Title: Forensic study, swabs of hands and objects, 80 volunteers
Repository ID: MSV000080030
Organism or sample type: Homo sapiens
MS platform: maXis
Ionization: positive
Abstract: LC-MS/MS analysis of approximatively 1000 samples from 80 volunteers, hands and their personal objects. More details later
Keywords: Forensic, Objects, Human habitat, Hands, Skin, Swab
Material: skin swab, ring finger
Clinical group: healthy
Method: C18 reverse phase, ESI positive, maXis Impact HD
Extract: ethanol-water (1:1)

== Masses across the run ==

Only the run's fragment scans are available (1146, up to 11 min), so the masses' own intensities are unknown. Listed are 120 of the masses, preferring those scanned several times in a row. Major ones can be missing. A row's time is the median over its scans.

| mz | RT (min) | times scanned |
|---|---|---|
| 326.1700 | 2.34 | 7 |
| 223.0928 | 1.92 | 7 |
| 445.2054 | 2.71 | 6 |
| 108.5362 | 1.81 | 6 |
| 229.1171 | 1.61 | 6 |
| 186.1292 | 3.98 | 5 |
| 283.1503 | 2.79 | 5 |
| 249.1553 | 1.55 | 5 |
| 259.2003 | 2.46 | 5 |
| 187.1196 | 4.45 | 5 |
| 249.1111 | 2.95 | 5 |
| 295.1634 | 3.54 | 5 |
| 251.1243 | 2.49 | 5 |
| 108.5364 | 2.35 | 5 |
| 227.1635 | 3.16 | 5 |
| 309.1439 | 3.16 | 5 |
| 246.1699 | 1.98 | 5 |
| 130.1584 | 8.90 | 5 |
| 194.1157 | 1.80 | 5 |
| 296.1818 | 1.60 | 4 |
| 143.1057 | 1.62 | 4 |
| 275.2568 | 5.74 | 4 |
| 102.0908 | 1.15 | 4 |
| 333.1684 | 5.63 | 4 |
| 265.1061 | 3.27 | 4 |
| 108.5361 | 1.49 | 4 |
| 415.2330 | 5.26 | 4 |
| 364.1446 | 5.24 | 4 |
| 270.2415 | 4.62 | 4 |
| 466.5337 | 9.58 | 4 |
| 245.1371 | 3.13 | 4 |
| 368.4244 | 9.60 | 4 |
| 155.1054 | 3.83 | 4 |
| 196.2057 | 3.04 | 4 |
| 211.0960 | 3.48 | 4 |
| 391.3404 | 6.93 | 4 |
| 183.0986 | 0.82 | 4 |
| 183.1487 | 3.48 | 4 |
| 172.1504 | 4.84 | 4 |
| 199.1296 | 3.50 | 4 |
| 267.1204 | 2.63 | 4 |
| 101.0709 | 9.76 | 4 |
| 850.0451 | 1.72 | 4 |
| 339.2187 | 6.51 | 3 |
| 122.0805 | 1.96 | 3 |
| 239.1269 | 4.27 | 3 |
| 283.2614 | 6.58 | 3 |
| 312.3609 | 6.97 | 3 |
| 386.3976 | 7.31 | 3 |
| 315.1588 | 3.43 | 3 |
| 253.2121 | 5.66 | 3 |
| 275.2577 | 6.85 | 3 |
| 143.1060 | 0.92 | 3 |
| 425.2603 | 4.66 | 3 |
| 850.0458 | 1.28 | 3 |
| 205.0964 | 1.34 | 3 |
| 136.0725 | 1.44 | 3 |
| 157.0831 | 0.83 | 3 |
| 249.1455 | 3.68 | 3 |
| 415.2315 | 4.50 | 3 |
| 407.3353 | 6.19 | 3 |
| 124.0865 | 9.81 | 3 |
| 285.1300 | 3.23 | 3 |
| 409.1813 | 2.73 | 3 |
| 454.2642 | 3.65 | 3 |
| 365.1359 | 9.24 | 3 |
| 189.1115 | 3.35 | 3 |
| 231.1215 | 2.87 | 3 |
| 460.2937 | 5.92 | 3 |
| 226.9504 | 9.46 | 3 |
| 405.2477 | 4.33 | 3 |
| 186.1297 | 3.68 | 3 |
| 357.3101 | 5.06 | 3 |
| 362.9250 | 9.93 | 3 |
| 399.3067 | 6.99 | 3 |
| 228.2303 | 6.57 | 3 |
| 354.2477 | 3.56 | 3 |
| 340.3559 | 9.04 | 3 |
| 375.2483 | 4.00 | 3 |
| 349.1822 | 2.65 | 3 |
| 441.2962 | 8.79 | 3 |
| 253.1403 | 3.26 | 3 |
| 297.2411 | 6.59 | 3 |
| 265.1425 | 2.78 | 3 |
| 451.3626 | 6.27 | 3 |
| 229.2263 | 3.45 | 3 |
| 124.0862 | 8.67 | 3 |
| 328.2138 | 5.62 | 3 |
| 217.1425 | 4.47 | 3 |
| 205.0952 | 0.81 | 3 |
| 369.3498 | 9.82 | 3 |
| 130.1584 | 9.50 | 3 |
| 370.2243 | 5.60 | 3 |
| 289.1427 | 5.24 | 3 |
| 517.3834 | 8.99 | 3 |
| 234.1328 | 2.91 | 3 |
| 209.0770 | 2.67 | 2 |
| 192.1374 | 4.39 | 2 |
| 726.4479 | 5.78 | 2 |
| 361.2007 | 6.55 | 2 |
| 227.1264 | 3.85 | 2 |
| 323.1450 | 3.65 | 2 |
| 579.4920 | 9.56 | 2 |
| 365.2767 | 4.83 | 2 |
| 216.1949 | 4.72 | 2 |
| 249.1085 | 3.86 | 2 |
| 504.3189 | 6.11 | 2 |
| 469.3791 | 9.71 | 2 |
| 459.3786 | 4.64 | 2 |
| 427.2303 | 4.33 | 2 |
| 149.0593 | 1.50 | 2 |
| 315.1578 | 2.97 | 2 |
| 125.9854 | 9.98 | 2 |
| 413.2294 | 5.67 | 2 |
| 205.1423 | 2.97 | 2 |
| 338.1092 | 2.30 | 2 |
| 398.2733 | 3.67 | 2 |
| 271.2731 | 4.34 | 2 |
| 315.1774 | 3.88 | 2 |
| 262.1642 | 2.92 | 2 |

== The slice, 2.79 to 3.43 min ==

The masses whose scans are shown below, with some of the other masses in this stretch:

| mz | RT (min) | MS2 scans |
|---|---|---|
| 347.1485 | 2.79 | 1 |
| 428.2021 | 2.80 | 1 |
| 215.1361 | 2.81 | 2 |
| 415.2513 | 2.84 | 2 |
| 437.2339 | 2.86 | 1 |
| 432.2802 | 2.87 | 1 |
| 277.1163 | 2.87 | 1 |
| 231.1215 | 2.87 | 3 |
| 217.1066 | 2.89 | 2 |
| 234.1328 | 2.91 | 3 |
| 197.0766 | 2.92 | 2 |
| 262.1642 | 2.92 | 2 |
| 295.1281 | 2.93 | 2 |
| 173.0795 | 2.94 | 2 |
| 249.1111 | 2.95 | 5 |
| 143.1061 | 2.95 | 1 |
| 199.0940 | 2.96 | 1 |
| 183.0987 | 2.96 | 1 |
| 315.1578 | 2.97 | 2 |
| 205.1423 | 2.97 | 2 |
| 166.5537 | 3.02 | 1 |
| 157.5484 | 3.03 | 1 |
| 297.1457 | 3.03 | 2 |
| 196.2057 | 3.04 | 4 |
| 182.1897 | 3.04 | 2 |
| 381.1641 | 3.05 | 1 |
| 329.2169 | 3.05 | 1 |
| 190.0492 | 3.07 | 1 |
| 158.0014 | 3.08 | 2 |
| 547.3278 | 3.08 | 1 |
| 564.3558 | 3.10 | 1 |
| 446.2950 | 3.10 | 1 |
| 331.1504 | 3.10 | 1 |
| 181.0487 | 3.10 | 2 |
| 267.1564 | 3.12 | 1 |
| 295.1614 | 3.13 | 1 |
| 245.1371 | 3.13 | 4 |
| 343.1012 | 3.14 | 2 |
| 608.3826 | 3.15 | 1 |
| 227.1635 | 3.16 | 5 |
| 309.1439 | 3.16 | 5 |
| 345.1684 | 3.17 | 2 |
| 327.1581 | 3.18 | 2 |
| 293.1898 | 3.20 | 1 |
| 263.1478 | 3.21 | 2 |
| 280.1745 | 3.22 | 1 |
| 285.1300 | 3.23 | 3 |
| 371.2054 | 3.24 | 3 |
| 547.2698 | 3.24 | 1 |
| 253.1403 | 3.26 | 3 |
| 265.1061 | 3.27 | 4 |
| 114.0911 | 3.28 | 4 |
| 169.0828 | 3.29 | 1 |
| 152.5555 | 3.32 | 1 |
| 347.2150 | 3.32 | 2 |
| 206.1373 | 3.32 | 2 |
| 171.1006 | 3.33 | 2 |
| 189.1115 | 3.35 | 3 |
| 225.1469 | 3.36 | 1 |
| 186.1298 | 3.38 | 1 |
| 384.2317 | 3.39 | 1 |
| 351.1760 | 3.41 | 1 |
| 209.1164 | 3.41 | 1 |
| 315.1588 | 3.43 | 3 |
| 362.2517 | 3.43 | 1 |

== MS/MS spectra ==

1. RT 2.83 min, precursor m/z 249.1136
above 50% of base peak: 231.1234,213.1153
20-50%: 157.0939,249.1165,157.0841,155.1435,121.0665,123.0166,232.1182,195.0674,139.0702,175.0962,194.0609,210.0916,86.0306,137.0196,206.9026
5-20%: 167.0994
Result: Formula: undetermined. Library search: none.

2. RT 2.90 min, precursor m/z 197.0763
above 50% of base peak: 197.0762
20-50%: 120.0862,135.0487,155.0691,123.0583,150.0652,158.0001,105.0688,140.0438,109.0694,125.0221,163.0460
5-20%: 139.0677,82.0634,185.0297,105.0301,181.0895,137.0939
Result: Ion formula probably C8H14NaO4+. This ion alone may not settle the call.

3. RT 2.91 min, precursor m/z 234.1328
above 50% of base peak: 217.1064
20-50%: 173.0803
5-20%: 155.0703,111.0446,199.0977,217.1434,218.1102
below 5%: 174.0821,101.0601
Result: [M+NH4]+ of C10H16O5, probably Lactone G (AA-DEG), O=C1CCCCC(=O)OCCOCCO1. (p = 0.81).
Candidates for C10H16O5 [M+NH4]+, with the chance of each:
Lactone G (AA-DEG), O=C1CCCCC(=O)OCCOCCO1: 81%
something else: 19%
Peak assignments:
217.1064 = C10H17O5+ (loss of NH3)
173.0803 = C8H13O4+ (loss of C2H7NO)
155.0703 = C8H11O3+
111.0446 = C6H7O2+
101.0601 = C5H9O2+

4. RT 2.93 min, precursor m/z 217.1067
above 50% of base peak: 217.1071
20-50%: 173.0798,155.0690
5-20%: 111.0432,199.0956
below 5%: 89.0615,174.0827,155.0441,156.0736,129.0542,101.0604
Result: Tentatively Lactone G (AA-DEG), O=C1CCCCC(=O)OCCOCCO1 (C10H16O5, [M+H]+). A better scan would help confirm this. (p = 0.58).
Candidates for C10H16O5 [M+H]+, with the chance of each:
Lactone G (AA-DEG), O=C1CCCCC(=O)OCCOCCO1: 58%
something else: 42%
Peak assignments:
217.1071 = C10H17O5+ precursor
199.0956 = C10H15O4+ (loss of H2O)
173.0798 = C8H13O4+ (loss of C2H4O)
155.0690 = C8H11O3+ (loss of C2H6O2)
129.0542 = C6H9O3+ (loss of C4H8O2)
111.0432 = C6H7O2+
101.0604 = C5H9O2+

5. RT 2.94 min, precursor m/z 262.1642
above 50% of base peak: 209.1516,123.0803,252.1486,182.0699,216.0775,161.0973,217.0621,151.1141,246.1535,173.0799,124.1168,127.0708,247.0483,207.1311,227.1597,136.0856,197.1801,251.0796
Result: Ion formula probably C12H24NO5+. This spectrum alone may not be enough to confirm it. Some main peaks are unassigned, so the spectrum may be mixed.

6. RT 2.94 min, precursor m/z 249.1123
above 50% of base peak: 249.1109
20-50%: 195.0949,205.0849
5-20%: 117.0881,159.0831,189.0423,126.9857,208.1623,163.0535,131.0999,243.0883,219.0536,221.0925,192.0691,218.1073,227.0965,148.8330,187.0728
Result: Ion formula probably C14H17O4+. A better scan would help confirm this. Some main peaks are unassigned, so the spectrum may be mixed.

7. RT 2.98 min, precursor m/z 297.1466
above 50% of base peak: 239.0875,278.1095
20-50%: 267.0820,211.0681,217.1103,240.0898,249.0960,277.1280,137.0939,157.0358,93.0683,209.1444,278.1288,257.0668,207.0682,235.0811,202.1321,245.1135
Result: Ion formula probably C19H21O3+. This ion alone may not settle the call. Some main peaks are unassigned, so the spectrum may be mixed.

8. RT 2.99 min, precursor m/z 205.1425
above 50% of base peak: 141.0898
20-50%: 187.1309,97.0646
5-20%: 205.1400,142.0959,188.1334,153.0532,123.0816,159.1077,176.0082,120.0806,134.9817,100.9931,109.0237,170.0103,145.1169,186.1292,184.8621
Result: C10H21O4+; most likely C10H20O4 as [M+H]+. No structure assigned. (p = 0.71).
Candidates for C10H20O4 [M+H]+, with the chance of each:
1,1,4,4-tetramethoxycyclohexane, COC1(OC)CCC(OC)(OC)CC1: 15%
3-methoxy-4-(methoxymethyl)-3,6,6-trimethyldioxane, COCC1CC(C)(C)OOC1(C)OC: 7%
something else: 78%
Peak assignments:
141.0898 = C8H13O2+
97.0646 = C6H9O+

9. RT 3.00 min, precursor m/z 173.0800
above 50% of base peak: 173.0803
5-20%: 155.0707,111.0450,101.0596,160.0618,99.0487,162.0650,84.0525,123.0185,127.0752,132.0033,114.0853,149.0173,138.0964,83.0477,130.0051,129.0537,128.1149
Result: C8H13O4+; most likely C8H12O4 as [M+H]+. No structure assigned.

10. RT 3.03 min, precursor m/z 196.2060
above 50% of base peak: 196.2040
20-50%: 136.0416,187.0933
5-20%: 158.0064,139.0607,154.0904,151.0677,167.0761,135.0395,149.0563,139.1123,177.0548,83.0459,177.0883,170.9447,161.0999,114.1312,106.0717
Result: Ion formula probably C13H26N+. A better scan would help confirm this. Some main peaks are unassigned, so the spectrum may be mixed.

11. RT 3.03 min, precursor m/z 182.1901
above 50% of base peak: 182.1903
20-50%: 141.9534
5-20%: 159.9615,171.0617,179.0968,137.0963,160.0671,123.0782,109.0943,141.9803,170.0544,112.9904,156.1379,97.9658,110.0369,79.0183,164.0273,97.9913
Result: Ion formula probably C12H24N+. Some main peaks are unassigned, so the spectrum may be mixed.

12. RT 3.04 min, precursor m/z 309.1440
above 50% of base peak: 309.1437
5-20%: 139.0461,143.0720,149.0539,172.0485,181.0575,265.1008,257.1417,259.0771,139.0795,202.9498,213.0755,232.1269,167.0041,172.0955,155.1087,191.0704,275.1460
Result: Ion formula probably C15H21N2O5+. Some main peaks are unassigned, so the spectrum may be mixed.

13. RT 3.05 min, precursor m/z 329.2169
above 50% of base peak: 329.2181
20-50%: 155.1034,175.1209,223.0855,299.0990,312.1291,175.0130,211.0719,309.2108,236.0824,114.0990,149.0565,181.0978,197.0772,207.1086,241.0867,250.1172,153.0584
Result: Ion formula probably C15H29N4O4+. This spectrum alone may not be enough to confirm it. Some main peaks are unassigned, so the spectrum may be mixed.

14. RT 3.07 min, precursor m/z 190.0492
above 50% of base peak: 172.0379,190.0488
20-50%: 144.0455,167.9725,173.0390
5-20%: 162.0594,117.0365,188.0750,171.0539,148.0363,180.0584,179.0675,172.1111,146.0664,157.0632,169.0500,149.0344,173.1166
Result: C10H8NO3+; most likely C10H7NO3 as [M+H]+. No structure assigned. Some main peaks are unassigned, so the spectrum may be mixed.

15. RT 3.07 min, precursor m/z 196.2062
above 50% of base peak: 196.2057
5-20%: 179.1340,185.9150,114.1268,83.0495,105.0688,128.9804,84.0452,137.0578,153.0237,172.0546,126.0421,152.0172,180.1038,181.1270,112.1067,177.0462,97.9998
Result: By mass alone: 114.1268 C7H16N+. Formula: undetermined. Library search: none.

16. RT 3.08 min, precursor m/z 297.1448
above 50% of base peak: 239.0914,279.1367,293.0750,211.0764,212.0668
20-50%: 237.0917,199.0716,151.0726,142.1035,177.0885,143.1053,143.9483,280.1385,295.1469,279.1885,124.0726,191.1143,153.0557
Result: [M+H]+ of C15H16N6O, probably N#CCc1c(C#N)c(N)nc(N2CCCC(CO)C2)c1C#N.

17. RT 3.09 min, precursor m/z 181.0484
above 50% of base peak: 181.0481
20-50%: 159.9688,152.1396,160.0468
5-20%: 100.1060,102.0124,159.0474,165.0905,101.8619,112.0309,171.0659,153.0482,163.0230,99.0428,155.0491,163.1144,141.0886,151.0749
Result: Ion formula probably C9H9O4+. A better scan would help confirm this. Some main peaks are unassigned, so the spectrum may be mixed.

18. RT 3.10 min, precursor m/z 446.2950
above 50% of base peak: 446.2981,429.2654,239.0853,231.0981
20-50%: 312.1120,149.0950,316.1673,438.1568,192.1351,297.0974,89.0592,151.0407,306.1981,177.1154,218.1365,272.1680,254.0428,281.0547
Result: Ion formula probably C19H44NO10+. Some main peaks are unassigned, so the spectrum may be mixed.

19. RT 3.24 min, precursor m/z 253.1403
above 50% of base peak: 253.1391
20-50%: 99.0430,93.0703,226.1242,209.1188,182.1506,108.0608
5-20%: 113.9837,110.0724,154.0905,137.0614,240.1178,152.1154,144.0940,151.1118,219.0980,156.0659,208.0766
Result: Ion formula probably C12H22NaO4+.

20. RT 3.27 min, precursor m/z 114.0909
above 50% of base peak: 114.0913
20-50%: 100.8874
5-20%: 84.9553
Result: The ion is C6H12NO+. A better scan would help confirm this.

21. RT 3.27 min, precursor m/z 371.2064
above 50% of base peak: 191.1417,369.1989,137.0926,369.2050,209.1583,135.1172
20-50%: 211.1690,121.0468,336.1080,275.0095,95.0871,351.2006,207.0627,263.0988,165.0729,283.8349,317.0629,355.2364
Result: Ion formula probably C19H31O7+. A better scan would help confirm this. Some main peaks are unassigned, so the spectrum may be mixed.

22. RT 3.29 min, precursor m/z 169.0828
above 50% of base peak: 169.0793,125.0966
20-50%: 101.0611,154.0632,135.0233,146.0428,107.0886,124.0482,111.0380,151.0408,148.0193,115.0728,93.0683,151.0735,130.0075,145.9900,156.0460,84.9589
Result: Formula: undetermined. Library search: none.

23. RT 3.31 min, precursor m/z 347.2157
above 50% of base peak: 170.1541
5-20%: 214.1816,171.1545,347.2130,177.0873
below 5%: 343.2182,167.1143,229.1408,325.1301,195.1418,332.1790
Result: C16H31N2O6+; most likely C16H30N2O6 as [M+H]+. No structure assigned. A better scan would help confirm this. (p = 0.75).
Candidates for C16H30N2O6 [M+H]+, with the chance of each:
CCCCCCCC(=O)NCCN(CCOCC(=O)O)CC(=O)O: 9%
CCCCCCCC(=O)NCC[N+](CCO)(CC(=O)[O-])CC(=O)O: 5%
something else: 86%
Peak assignments:
347.2130 = C16H31N2O6+ precursor
177.0873 = C6H13N2O4+
170.1541 = C10H20NO+

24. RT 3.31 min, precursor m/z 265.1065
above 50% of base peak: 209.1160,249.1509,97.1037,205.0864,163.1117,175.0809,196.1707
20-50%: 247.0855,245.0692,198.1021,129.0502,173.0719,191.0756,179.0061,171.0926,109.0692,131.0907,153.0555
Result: Ion formula probably C14H17O5+. Some main peaks are unassigned, so the spectrum may be mixed.

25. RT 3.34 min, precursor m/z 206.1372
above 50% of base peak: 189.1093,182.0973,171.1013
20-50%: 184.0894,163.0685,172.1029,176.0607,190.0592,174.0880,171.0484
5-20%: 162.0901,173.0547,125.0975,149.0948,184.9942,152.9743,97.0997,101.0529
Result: Ion formula probably C9H20NO4+. Some main peaks are unassigned, so the spectrum may be mixed.

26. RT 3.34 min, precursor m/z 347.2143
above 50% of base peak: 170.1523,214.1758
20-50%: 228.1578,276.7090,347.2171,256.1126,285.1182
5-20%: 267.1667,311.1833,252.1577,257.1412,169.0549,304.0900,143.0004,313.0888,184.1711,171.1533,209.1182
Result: Ion formula probably C16H31N2O6+. A better scan would help confirm this.

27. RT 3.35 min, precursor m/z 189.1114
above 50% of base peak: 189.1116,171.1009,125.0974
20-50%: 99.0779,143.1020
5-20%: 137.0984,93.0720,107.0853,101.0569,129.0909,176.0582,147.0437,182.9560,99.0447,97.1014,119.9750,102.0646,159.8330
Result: The ion is C9H17O4+.

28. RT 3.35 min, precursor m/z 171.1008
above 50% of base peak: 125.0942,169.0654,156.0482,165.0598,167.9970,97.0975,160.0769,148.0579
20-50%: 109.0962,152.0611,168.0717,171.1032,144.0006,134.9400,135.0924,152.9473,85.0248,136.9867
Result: Ion formula probably C9H15O3+. Some main peaks are unassigned, so the spectrum may be mixed.

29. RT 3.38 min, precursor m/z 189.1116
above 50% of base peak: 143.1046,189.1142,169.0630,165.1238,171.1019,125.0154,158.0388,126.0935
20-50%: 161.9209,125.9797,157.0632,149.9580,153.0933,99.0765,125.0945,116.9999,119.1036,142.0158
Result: Losses from the precursor: H2O to 171.1019. Formula: undetermined. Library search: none.

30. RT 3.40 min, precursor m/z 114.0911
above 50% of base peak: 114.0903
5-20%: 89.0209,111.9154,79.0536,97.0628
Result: The ion is C6H12NO+.

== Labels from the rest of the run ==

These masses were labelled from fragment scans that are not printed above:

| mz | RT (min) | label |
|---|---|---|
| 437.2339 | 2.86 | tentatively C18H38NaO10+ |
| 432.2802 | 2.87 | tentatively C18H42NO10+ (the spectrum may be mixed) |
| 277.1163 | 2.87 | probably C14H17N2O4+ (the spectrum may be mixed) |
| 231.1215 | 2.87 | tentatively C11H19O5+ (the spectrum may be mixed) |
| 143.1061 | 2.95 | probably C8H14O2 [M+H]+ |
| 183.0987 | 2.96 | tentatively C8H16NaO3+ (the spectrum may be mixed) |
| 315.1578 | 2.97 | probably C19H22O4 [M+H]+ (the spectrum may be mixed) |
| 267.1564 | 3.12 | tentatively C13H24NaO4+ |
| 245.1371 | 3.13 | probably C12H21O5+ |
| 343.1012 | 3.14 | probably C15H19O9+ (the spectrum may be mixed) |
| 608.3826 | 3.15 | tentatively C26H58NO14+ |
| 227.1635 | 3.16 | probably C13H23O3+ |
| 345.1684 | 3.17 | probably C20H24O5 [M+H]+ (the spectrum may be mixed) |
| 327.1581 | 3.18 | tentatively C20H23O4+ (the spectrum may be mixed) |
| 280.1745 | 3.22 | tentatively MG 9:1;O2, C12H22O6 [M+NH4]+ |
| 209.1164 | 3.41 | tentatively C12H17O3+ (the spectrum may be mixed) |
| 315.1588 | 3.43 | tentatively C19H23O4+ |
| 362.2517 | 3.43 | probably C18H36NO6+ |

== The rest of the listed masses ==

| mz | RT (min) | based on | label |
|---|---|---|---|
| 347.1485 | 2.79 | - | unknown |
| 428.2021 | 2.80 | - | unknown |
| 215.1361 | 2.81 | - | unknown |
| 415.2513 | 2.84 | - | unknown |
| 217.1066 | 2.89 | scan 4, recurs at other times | tentatively Lactone G (AA-DEG), C10H16O5 [M+H]+, usually a lab contaminant (perhaps background, or a peak's tail) |
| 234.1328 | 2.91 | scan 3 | likely Lactone G (AA-DEG), C10H16O5 [M+NH4]+, usually a lab contaminant |
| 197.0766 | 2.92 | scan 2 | tentatively C8H14NaO4+ |
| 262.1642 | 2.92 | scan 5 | tentatively C12H24NO5+ (the spectrum may be mixed) |
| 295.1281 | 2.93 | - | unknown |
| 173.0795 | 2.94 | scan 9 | probably C8H12O4 [M+H]+ |
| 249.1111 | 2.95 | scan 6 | tentatively C14H17O4+ (the spectrum may be mixed) |
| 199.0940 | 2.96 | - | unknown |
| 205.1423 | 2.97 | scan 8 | probably C10H20O4 [M+H]+ |
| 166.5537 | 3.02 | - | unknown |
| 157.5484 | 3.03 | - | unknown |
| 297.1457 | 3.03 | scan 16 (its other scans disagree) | likely N#CCc1c(C#N)c(N)nc(N2CCCC(CO)C2)c1C#N, C15H16N6O [M+H]+ |
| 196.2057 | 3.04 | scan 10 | tentatively C13H26N+ (the spectrum may be mixed) |
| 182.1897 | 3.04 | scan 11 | tentatively C12H24N+ (the spectrum may be mixed) |
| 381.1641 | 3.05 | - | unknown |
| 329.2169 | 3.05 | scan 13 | tentatively C15H29N4O4+ (the spectrum may be mixed) |
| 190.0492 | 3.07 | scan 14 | probably C10H7NO3 [M+H]+ (the spectrum may be mixed) |
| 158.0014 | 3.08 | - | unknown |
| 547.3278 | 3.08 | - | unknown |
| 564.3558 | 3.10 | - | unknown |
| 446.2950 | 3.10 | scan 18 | tentatively C19H44NO10+ (the spectrum may be mixed) |
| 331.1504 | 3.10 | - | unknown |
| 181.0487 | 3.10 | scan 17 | tentatively C9H9O4+ (the spectrum may be mixed) |
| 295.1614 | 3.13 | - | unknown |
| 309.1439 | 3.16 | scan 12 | tentatively C15H21N2O5+ (the spectrum may be mixed) |
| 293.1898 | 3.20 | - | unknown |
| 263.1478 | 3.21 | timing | probably [M+H]+ of the molecule that gives 280.1745 (tentatively MG 9:1;O2) |
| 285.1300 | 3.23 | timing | probably [M+Na]+ of the molecule that gives 280.1745 (tentatively MG 9:1;O2) |
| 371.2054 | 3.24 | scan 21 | tentatively C19H31O7+ (the spectrum may be mixed) |
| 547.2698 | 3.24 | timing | probably [2M+Na]+ of the molecule that gives 280.1745 (tentatively MG 9:1;O2) |
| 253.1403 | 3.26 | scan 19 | tentatively C12H22NaO4+ |
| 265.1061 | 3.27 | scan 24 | tentatively C14H17O5+ (the spectrum may be mixed) |
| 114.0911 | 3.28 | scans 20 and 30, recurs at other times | probably C6H12NO+ (perhaps background, or a peak's tail) |
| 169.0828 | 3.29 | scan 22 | unknown |
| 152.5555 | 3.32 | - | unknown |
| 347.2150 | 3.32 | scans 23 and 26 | probably C16H30N2O6 [M+H]+ |
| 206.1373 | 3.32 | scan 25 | tentatively C9H20NO4+ (the spectrum may be mixed) |
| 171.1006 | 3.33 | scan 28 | tentatively C9H15O3+ (the spectrum may be mixed) |
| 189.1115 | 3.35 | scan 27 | probably C9H17O4+ |
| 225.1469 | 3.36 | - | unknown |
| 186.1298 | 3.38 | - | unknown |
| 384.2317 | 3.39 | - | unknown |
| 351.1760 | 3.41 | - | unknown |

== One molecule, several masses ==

- At 3.22 min, 4 masses probably come from one molecule, tentatively MG 9:1;O2 (C12H22O6): 280.1745 [M+NH4]+, 263.1478 [M+H]+, 285.1300 [M+Na]+ and 547.2698 [2M+Na]+.